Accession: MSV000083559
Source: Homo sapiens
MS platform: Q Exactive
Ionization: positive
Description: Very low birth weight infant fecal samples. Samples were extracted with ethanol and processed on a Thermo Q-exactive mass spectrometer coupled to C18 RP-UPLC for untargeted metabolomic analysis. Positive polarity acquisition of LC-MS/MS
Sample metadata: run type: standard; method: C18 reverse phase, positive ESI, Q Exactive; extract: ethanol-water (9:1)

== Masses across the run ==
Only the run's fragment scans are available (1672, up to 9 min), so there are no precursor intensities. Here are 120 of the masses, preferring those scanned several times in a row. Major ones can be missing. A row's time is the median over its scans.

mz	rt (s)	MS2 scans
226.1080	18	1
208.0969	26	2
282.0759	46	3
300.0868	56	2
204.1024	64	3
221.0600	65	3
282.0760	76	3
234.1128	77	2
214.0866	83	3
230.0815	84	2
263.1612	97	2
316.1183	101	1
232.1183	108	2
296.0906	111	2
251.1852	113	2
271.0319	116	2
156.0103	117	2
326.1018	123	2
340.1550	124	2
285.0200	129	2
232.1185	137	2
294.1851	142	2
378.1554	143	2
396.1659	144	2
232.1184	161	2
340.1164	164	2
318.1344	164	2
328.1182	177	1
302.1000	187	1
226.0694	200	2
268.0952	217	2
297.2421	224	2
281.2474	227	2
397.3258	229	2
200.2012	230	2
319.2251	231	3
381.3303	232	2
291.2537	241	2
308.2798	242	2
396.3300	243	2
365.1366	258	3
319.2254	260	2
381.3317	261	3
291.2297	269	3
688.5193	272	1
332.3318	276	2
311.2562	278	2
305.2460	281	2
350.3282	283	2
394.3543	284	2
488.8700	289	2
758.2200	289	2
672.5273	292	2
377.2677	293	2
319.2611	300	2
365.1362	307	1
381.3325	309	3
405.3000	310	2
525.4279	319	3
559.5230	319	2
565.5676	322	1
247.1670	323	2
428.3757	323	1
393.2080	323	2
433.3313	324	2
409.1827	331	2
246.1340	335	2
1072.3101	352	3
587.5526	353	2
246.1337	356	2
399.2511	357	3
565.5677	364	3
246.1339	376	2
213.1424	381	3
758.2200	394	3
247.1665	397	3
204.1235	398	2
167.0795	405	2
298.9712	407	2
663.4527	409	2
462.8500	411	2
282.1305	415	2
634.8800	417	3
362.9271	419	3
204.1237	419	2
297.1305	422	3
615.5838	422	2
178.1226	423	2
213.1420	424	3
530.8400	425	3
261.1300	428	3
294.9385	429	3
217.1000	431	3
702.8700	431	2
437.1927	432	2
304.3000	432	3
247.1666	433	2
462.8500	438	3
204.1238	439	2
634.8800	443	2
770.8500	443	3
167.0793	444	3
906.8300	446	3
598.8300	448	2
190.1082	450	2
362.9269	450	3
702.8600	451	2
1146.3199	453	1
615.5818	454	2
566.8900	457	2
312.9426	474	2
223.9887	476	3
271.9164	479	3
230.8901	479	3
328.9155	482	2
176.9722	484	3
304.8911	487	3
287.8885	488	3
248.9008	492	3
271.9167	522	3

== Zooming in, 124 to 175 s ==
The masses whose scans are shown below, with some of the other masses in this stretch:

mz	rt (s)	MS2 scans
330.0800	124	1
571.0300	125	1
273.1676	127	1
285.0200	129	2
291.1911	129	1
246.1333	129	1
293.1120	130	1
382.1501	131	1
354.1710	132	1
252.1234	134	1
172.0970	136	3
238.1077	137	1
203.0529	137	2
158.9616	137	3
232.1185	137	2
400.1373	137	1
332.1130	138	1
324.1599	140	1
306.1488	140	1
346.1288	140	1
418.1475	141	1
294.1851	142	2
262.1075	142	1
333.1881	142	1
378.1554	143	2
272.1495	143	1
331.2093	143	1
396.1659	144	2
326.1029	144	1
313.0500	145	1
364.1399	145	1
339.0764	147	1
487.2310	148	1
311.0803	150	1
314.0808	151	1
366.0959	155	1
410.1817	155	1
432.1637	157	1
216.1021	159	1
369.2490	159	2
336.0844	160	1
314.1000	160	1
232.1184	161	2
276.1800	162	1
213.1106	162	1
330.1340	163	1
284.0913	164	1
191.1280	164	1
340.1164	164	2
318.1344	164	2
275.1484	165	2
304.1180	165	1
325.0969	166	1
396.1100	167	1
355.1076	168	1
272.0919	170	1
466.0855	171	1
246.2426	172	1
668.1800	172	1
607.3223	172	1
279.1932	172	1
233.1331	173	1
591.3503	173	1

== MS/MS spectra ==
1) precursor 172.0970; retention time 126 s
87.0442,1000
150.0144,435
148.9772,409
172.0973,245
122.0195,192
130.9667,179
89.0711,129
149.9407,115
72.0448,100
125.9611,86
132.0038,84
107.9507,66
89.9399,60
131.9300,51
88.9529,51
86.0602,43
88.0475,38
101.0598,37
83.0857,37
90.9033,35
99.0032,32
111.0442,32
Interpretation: Tentative composition C8H14NO3+. Much of the strong signal is not assigned to this ion.

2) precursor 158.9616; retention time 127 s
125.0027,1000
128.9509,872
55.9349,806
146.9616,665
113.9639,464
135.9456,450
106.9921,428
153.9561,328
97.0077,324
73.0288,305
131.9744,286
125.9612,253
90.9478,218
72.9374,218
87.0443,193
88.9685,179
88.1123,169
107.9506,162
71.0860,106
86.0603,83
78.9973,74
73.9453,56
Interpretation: Reads as salt cluster ion. (p = 0.80)

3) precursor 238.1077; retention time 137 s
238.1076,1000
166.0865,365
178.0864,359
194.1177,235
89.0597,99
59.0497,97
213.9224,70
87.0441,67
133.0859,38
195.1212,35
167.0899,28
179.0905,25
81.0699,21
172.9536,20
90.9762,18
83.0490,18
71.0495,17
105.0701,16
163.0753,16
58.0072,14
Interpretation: The ion is C12H16NO4+. (p = 1.00).
Peak assignments: 59.0497: C3H7O+ | 71.0495: C4H7O+ | 81.0699: C6H9+ | 83.0490: C5H7O+ | 87.0441: C4H7O2+ | 89.0597: C4H9O2+ | 105.0701: C8H9+ | 133.0859: C6H13O3+ | 163.0753: C10H11O2+ (C2H5NO2 lost) | 166.0865: C9H12NO2+ (C3H4O2 lost) | 178.0864: C10H12NO2+ (C2H4O2 lost) | 194.1177: C11H16NO2+ (CO2 lost) | 238.1076: precursor

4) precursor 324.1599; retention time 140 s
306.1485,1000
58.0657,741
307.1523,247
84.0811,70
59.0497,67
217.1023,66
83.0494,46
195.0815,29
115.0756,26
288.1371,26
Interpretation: Ion C20H22NO3+, likely [M+H]+ of C20H21NO3; structure open. (p = 0.86).
Peak assignments: 58.0657: C3H8N+ | 59.0497: C3H7O+ | 83.0494: C5H7O+ | 84.0811: C5H10N+ | 217.1023: C17H13+ | 306.1485: C20H20NO2+ (H2O lost)

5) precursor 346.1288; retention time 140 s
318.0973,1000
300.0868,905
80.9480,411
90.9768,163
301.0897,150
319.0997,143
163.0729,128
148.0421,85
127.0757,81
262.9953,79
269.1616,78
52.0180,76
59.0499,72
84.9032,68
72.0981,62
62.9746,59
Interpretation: Ion C18H20NO6+, likely [M+H]+ of C18H19NO6; structure open. (p = 0.92).
Peak assignments: 52.0180: C3H2N+ | 59.0499: C3H7O+ | 127.0757: C7H11O2+ | 300.0868: C16H14NO5+ (C2H6O lost) | 318.0973: C16H16NO6+ (C2H4 lost)

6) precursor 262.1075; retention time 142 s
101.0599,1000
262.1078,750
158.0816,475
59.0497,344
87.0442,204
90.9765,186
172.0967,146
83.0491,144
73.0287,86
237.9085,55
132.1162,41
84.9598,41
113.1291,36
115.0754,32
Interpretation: The ion is C14H16NO4+. (p = 0.91).
Peak assignments: 59.0497: C3H7O+ | 73.0287: C3H5O2+ | 83.0491: C5H7O+ | 87.0442: C4H7O2+ | 101.0599: C5H9O2+ | 158.0816: C7H12NO3+ | 262.1078: precursor

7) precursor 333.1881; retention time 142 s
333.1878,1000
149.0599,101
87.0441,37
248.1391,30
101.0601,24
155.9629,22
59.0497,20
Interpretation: By mass alone: 87.0441 C4H7O2+, 59.0497 C3H7O+.

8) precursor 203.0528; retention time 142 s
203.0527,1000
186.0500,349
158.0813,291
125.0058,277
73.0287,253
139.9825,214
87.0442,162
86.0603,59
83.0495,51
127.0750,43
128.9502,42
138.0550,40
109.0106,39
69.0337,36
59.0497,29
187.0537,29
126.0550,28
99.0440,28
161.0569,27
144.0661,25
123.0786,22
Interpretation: Likely Diphenylsulfoxide, [O-][S+](c1ccccc1)c1ccccc1 or a close isomer (C12H10OS, [M+H]+).

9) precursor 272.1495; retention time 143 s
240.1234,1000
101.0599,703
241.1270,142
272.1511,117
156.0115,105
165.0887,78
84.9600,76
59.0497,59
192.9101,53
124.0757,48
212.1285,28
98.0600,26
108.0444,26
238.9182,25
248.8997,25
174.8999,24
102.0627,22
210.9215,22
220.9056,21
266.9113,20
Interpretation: Ion C13H22NO5+, likely [M+H]+ of C13H21NO5; structure open. (p = 0.93).
Peak assignments: 59.0497: C3H7O+ | 101.0599: C5H9O2+ | 124.0757: C7H10NO+ | 240.1234: C12H18NO4+ (CH4O lost) | 272.1511: precursor
Chance of each structure for C13H21NO5 [M+H]+: 10% C=CC(=O)N(CCCC(=O)OC)CCCC(=O)OC | 90% not listed

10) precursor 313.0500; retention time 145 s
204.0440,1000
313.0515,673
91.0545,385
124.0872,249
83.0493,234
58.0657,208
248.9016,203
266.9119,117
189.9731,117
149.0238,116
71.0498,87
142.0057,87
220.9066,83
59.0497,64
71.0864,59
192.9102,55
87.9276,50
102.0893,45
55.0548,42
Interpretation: By mass alone: 91.0545 C7H7+, 71.0864 C5H11+, 71.0498 C4H7O+, 59.0497 C3H7O+, 58.0657 C3H8N+.

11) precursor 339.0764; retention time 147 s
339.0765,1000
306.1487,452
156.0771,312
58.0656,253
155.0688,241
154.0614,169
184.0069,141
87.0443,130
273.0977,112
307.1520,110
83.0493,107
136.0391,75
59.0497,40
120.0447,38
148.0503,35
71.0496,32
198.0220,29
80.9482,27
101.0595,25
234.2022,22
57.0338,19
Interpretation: The ion is C13H15N4O5S+. (p = 0.95). Likely class: Benzene and substituted derivatives.
Peak assignments: 57.0338: C3H5O+ | 58.0656: C3H8N+ | 59.0497: C3H7O+ | 71.0496: C4H7O+ | 83.0493: C5H7O+ | 87.0443: C4H7O2+ | 101.0595: C5H9O2+ | 120.0447: C7H6NO+ | 136.0391: C7H6NO2+ | 148.0503: C7H6N3O+ | 154.0614: C6H8N3O2+ | 155.0688: C6H9N3O2+• | 156.0771: C6H10N3O2+ | 184.0069: C7H6NO3S+ | 198.0220: C8H8NO3S+ | 273.0977: C13H13N4O3+ (H2O2S lost) | 339.0765: precursor

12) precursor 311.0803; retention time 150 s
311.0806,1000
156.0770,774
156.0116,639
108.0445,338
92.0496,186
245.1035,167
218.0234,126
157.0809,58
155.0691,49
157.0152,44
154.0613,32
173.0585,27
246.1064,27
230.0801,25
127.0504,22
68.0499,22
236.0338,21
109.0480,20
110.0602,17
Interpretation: Level 2: Sulfadimethoxine | C12H14N4O4S | [M+H]+ | c1c(NS(=O)(=O)c2ccc(N)cc2)nc(OC)nc1OC Alternative with the same formula: Sulfadoxine (COc1ncnc(NS(=O)(=O)c2ccc(N)cc2)c1OC). Class: Benzenoids / Benzene and substituted derivatives.
Peak assignments: 92.0496: C6H6N+ | 108.0445: C6H6NO+ | 110.0602: C6H8NO+ | 127.0504: C5H7N2O2+ | 154.0613: C6H8N3O2+ | 156.0116: C6H6NO2S+ | 156.0770: C6H10N3O2+ | 218.0234: C6H8N3O4S+ (C6H7N lost) | 245.1035: C12H13N4O2+ (H2O2S lost) | 311.0806: precursor

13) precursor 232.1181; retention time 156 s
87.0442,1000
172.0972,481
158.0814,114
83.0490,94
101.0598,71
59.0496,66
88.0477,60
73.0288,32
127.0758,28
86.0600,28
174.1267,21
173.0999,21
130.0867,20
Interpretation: Ion C10H18NO5+, likely [M+H]+ of C10H17NO5; structure open. (p = 0.96). Likely class: Carboxylic acids and derivatives.
Peak assignments: 59.0496: C3H7O+ | 83.0490: C5H7O+ | 87.0442: C4H7O2+ | 101.0598: C5H9O2+ | 158.0814: C7H12NO3+ (C3H6O2 lost) | 172.0972: C8H14NO3+ (C2H4O2 lost)
Chance of each structure for C10H17NO5 [M+H]+: 31% 2-[acetyl(2-acetyloxyethyl)amino]ethyl acetate, CC(=O)OCCN(CCOC(C)=O)C(C)=O | 69% not listed

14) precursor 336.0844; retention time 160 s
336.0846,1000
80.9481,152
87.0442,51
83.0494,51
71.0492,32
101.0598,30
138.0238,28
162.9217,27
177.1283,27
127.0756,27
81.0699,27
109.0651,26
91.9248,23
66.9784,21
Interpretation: Ion C17H15NNaO5+, likely [M+Na]+ of C17H15NO5; structure open. This ion alone may not settle the call. (p = 0.89).
Peak assignments: 66.9784: CNaO2+ | 71.0492: C4H7O+ | 81.0699: C6H9+ | 83.0494: C5H7O+ | 87.0442: C4H7O2+ | 101.0598: C5H9O2+ | 109.0651: C7H9O+ | 127.0756: C7H11O2+ | 336.0846: precursor

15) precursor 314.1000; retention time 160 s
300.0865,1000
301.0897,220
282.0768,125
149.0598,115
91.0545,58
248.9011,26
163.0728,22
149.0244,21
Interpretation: Comes out with scan 14, and the two masses fit one molecule, C17H15NO5, as [M+Na]+ there and [M+H]+ here. The ion is then C17H16NO5+.
Peak assignments: 91.0545: C7H7+ | 149.0598: C9H9O2+ | 282.0768: C16H12NO4+ (CH4O lost) | 300.0865: C16H14NO5+ (CH2 lost)
Chance of each structure for C17H15NO5 [M+H]+: 22% methyl 4-[(3-oxo-4H-1,4-benzoxazin-6-yl)oxymethyl]benzoate, COC(=O)c1ccc(COc2ccc3c(c2)NC(=O)CO3)cc1 | 78% not listed

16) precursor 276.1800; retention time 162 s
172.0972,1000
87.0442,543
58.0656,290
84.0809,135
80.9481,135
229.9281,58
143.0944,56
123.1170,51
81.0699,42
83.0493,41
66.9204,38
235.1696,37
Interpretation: Formula candidates: C13H26NO5+, score 0.58. Assuming C13H26NO5+: assigned product ions: 172.0972 C8H14NO3+, 123.1170 C9H15+, 87.0442 C4H7O2+, 84.0809 C5H10N+, 83.0493 C5H7O+, 81.0699 C6H9+, 58.0656 C3H8N+.

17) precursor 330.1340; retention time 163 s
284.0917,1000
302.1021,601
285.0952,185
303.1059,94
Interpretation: Ion C18H20NO5+, likely [M+H]+ of C18H19NO5; structure open. (p = 0.98).
Peak assignments: 284.0917: C16H14NO4+ (C2H6O lost) | 302.1021: C16H16NO5+ (C2H4 lost)

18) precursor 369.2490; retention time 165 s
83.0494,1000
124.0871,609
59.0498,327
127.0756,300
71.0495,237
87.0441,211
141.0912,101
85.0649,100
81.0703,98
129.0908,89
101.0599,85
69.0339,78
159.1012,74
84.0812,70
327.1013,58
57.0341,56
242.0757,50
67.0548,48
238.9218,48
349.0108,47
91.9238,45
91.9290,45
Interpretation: Tentative composition C17H37O8+. (p = 0.58).
Peak assignments: 57.0341: C3H5O+ | 59.0498: C3H7O+ | 67.0548: C5H7+ | 69.0339: C4H5O+ | 71.0495: C4H7O+ | 81.0703: C6H9+ | 83.0494: C5H7O+ | 85.0649: C5H9O+ | 87.0441: C4H7O2+ | 101.0599: C5H9O2+ | 127.0756: C7H11O2+ | 129.0908: C7H13O2+ | 141.0912: C8H13O2+ | 159.1012: C8H15O3+
Chance of each structure for C17H36O8 [M+H]+: 13% OCCCOCC(COCCCO)(COCCCO)COCCCO | 13% pentaerythritol propoxylate (5/4 PO/OH), CC(O)COCC(COCC(C)O)(COCC(C)O)COCC(C)O | 74% not listed

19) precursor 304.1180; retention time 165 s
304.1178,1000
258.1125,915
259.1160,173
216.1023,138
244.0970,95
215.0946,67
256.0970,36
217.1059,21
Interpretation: Ion C16H18NO5+, likely [M+H]+ of C16H17NO5; structure open. (p = 0.91).
Peak assignments: 216.1023: C13H14NO2+ (C3H4O3 lost) | 244.0970: C14H14NO3+ (C2H4O2 lost) | 258.1125: C15H16NO3+ (CH2O2 lost) | 304.1178: precursor

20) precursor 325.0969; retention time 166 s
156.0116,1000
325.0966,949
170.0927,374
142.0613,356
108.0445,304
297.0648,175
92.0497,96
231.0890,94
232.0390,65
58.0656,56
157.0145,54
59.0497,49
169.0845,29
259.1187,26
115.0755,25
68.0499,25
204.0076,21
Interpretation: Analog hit: sulfacytine | CCn1ccc(NS(=O)(=O)c2ccc(N)cc2)nc1=O | [M+H]+ | delta +30.0106 | +CH2O. Formula C13H16N4O4S, [M+H]+. Treat the relationship as a lead only.
Peak assignments: 68.0499: C4H6N+ | 92.0497: C6H6N+ | 108.0445: C6H6NO+ | 142.0613: C5H8N3O2+ | 156.0116: C6H6NO2S+ | 170.0927: C7H12N3O2+ | 325.0966: precursor

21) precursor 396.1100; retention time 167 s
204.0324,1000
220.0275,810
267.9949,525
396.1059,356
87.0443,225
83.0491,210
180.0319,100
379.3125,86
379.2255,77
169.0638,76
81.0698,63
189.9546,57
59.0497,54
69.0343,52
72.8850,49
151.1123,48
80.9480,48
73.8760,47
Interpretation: By mass alone: 87.0443 C4H7O2+, 81.0698 C6H9+, 69.0343 C4H5O+, 59.0497 C3H7O+.

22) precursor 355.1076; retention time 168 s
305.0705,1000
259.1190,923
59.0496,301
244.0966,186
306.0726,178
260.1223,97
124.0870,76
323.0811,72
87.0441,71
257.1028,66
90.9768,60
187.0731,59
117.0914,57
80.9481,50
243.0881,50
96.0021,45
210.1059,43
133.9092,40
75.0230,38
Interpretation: Ion C14H19N4O5S+, likely [M+H]+ of C14H18N4O5S; structure open. (p = 0.93).
Peak assignments: 59.0496: C3H7O+ | 87.0441: C4H7O2+ | 117.0914: C6H13O2+ | 124.0870: C6H10N3+ | 210.1059: C10H16N3S+ | 243.0881: C12H11N4O2+ | 244.0966: C12H12N4O2+• | 257.1028: C13H13N4O2+ | 259.1190: C13H15N4O2+ (CH4O3S lost) | 305.0705: C13H13N4O3S+ | 323.0811: C13H15N4O4S+ (CH4O lost)

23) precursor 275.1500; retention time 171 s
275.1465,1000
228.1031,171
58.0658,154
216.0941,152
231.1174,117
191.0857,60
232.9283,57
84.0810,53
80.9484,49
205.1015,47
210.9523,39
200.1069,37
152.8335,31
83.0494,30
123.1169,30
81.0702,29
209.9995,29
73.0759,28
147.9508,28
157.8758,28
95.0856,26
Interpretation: Precursor loses C6H12O6 to 95.0856. By mass alone: 123.1169 C9H15+, 95.0856 C7H11+, 84.0810 C5H10N+, 81.0702 C6H9+, 73.0759 C3H9N2+, 58.0658 C3H8N+.

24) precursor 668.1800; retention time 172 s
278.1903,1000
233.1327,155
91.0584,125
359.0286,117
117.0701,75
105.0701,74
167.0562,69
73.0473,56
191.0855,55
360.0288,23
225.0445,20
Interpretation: By mass alone: 117.0701 C9H9+, 105.0701 C8H9+.

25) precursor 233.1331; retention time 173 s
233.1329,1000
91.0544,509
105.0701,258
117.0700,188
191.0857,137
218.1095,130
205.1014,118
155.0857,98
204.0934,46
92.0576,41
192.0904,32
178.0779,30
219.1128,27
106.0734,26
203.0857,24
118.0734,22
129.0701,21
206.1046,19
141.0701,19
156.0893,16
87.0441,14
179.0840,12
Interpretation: The ion is C18H17+. (p = 1.00).
Peak assignments: 91.0544: C7H7+ | 105.0701: C8H9+ | 117.0700: C9H9+ | 129.0701: C10H9+ | 155.0857: C12H11+ (C6H6 lost) | 191.0857: C15H11+ (C3H6 lost) | 203.0857: C16H11+ (C2H6 lost) | 205.1014: C16H13+ (C2H4 lost) | 218.1095: C17H14+• | 233.1329: precursor

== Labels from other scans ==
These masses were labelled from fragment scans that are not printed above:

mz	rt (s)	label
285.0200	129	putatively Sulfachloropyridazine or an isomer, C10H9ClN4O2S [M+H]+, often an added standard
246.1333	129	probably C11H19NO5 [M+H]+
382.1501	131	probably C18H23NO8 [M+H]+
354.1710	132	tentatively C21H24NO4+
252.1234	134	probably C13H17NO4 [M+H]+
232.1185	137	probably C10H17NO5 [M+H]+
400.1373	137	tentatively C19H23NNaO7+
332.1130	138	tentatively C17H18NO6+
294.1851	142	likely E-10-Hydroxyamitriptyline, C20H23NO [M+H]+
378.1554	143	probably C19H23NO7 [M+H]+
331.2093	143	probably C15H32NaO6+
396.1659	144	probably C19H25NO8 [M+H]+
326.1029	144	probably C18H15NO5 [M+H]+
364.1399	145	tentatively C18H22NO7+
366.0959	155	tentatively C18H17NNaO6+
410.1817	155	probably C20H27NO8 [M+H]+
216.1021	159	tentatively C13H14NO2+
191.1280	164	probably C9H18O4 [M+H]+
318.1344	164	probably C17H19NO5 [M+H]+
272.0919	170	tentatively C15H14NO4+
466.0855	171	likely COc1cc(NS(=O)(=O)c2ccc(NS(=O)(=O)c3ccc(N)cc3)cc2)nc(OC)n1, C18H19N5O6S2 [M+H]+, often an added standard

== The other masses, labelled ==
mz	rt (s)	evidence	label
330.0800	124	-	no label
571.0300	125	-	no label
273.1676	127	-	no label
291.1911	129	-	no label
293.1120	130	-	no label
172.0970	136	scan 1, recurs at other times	tentatively C8H14NO3+ (the spectrum may be mixed) (perhaps background, or a peak's tail)
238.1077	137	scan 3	C12H16NO4+
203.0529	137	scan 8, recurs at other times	likely Diphenylsulfoxide or an isomer, C12H10OS [M+H]+, usually a lab contaminant (perhaps background, or a peak's tail)
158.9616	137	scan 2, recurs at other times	probably a salt cluster ion (perhaps background, or a peak's tail)
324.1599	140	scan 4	probably C20H21NO3 [M+H]+
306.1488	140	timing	probably [M+H-H2O]+ of the molecule that gives 324.1599 (C20H21NO3)
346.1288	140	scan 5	probably C18H19NO6 [M+H]+
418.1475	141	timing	probably [M+Na]+ of the molecule that gives 396.1659 (C19H25NO8)
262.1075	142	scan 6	C14H16NO4+
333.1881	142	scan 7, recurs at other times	no label (perhaps background, or a peak's tail)
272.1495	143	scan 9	probably C13H21NO5 [M+H]+
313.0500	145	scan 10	no label
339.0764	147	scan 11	C13H15N4O5S+
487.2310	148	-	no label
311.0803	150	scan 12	putatively Sulfadimethoxine or an isomer, C12H14N4O4S [M+H]+, often an added standard
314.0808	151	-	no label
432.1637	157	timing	probably [M+Na]+ of the molecule that gives 410.1817 (C20H27NO8)
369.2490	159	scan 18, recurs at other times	tentatively C17H37O8+ (perhaps background, or a peak's tail)
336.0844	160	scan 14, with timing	probably [M+Na]+ of the molecule that gives 314.1000 (C17H15NO5)
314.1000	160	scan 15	probably C17H15NO5 [M+H]+
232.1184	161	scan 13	probably C10H17NO5 [M+H]+
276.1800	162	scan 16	no label
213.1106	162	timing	probably [M+Na]+ of the molecule that gives 191.1280 (C9H18O4)
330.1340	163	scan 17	probably C18H19NO5 [M+H]+
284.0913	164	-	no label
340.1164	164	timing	probably [M+Na]+ of the molecule that gives 318.1344 (C17H19NO5)
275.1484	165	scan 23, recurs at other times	no label (perhaps background, or a peak's tail)
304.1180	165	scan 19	probably C16H17NO5 [M+H]+
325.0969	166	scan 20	probably C13H16N4O4S [M+H]+
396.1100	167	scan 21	no label
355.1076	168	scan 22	probably C14H18N4O5S [M+H]+
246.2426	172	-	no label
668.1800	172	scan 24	no label
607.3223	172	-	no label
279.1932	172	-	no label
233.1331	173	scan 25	C18H17+
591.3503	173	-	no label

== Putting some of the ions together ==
- At 140 s, 2 masses probably come from one molecule, C20H21NO3: 324.1599 [M+H]+ and 306.1488 [M+H-H2O]+.
- At 144 s, 2 masses probably come from one molecule, C19H25NO8: 396.1659 [M+H]+ and 418.1475 [M+Na]+.
- At 155 s, 2 masses probably come from one molecule, C20H27NO8: 410.1817 [M+H]+ and 432.1637 [M+Na]+.
- At 160 s, 2 masses probably come from one molecule, C17H15NO5: 314.1000 [M+H]+ and 336.0844 [M+Na]+.
- At 164 s, 2 masses probably come from one molecule, C9H18O4: 191.1280 [M+H]+ and 213.1106 [M+Na]+.
- At 164 s, 2 masses probably come from one molecule, C17H19NO5: 318.1344 [M+H]+ and 340.1164 [M+Na]+.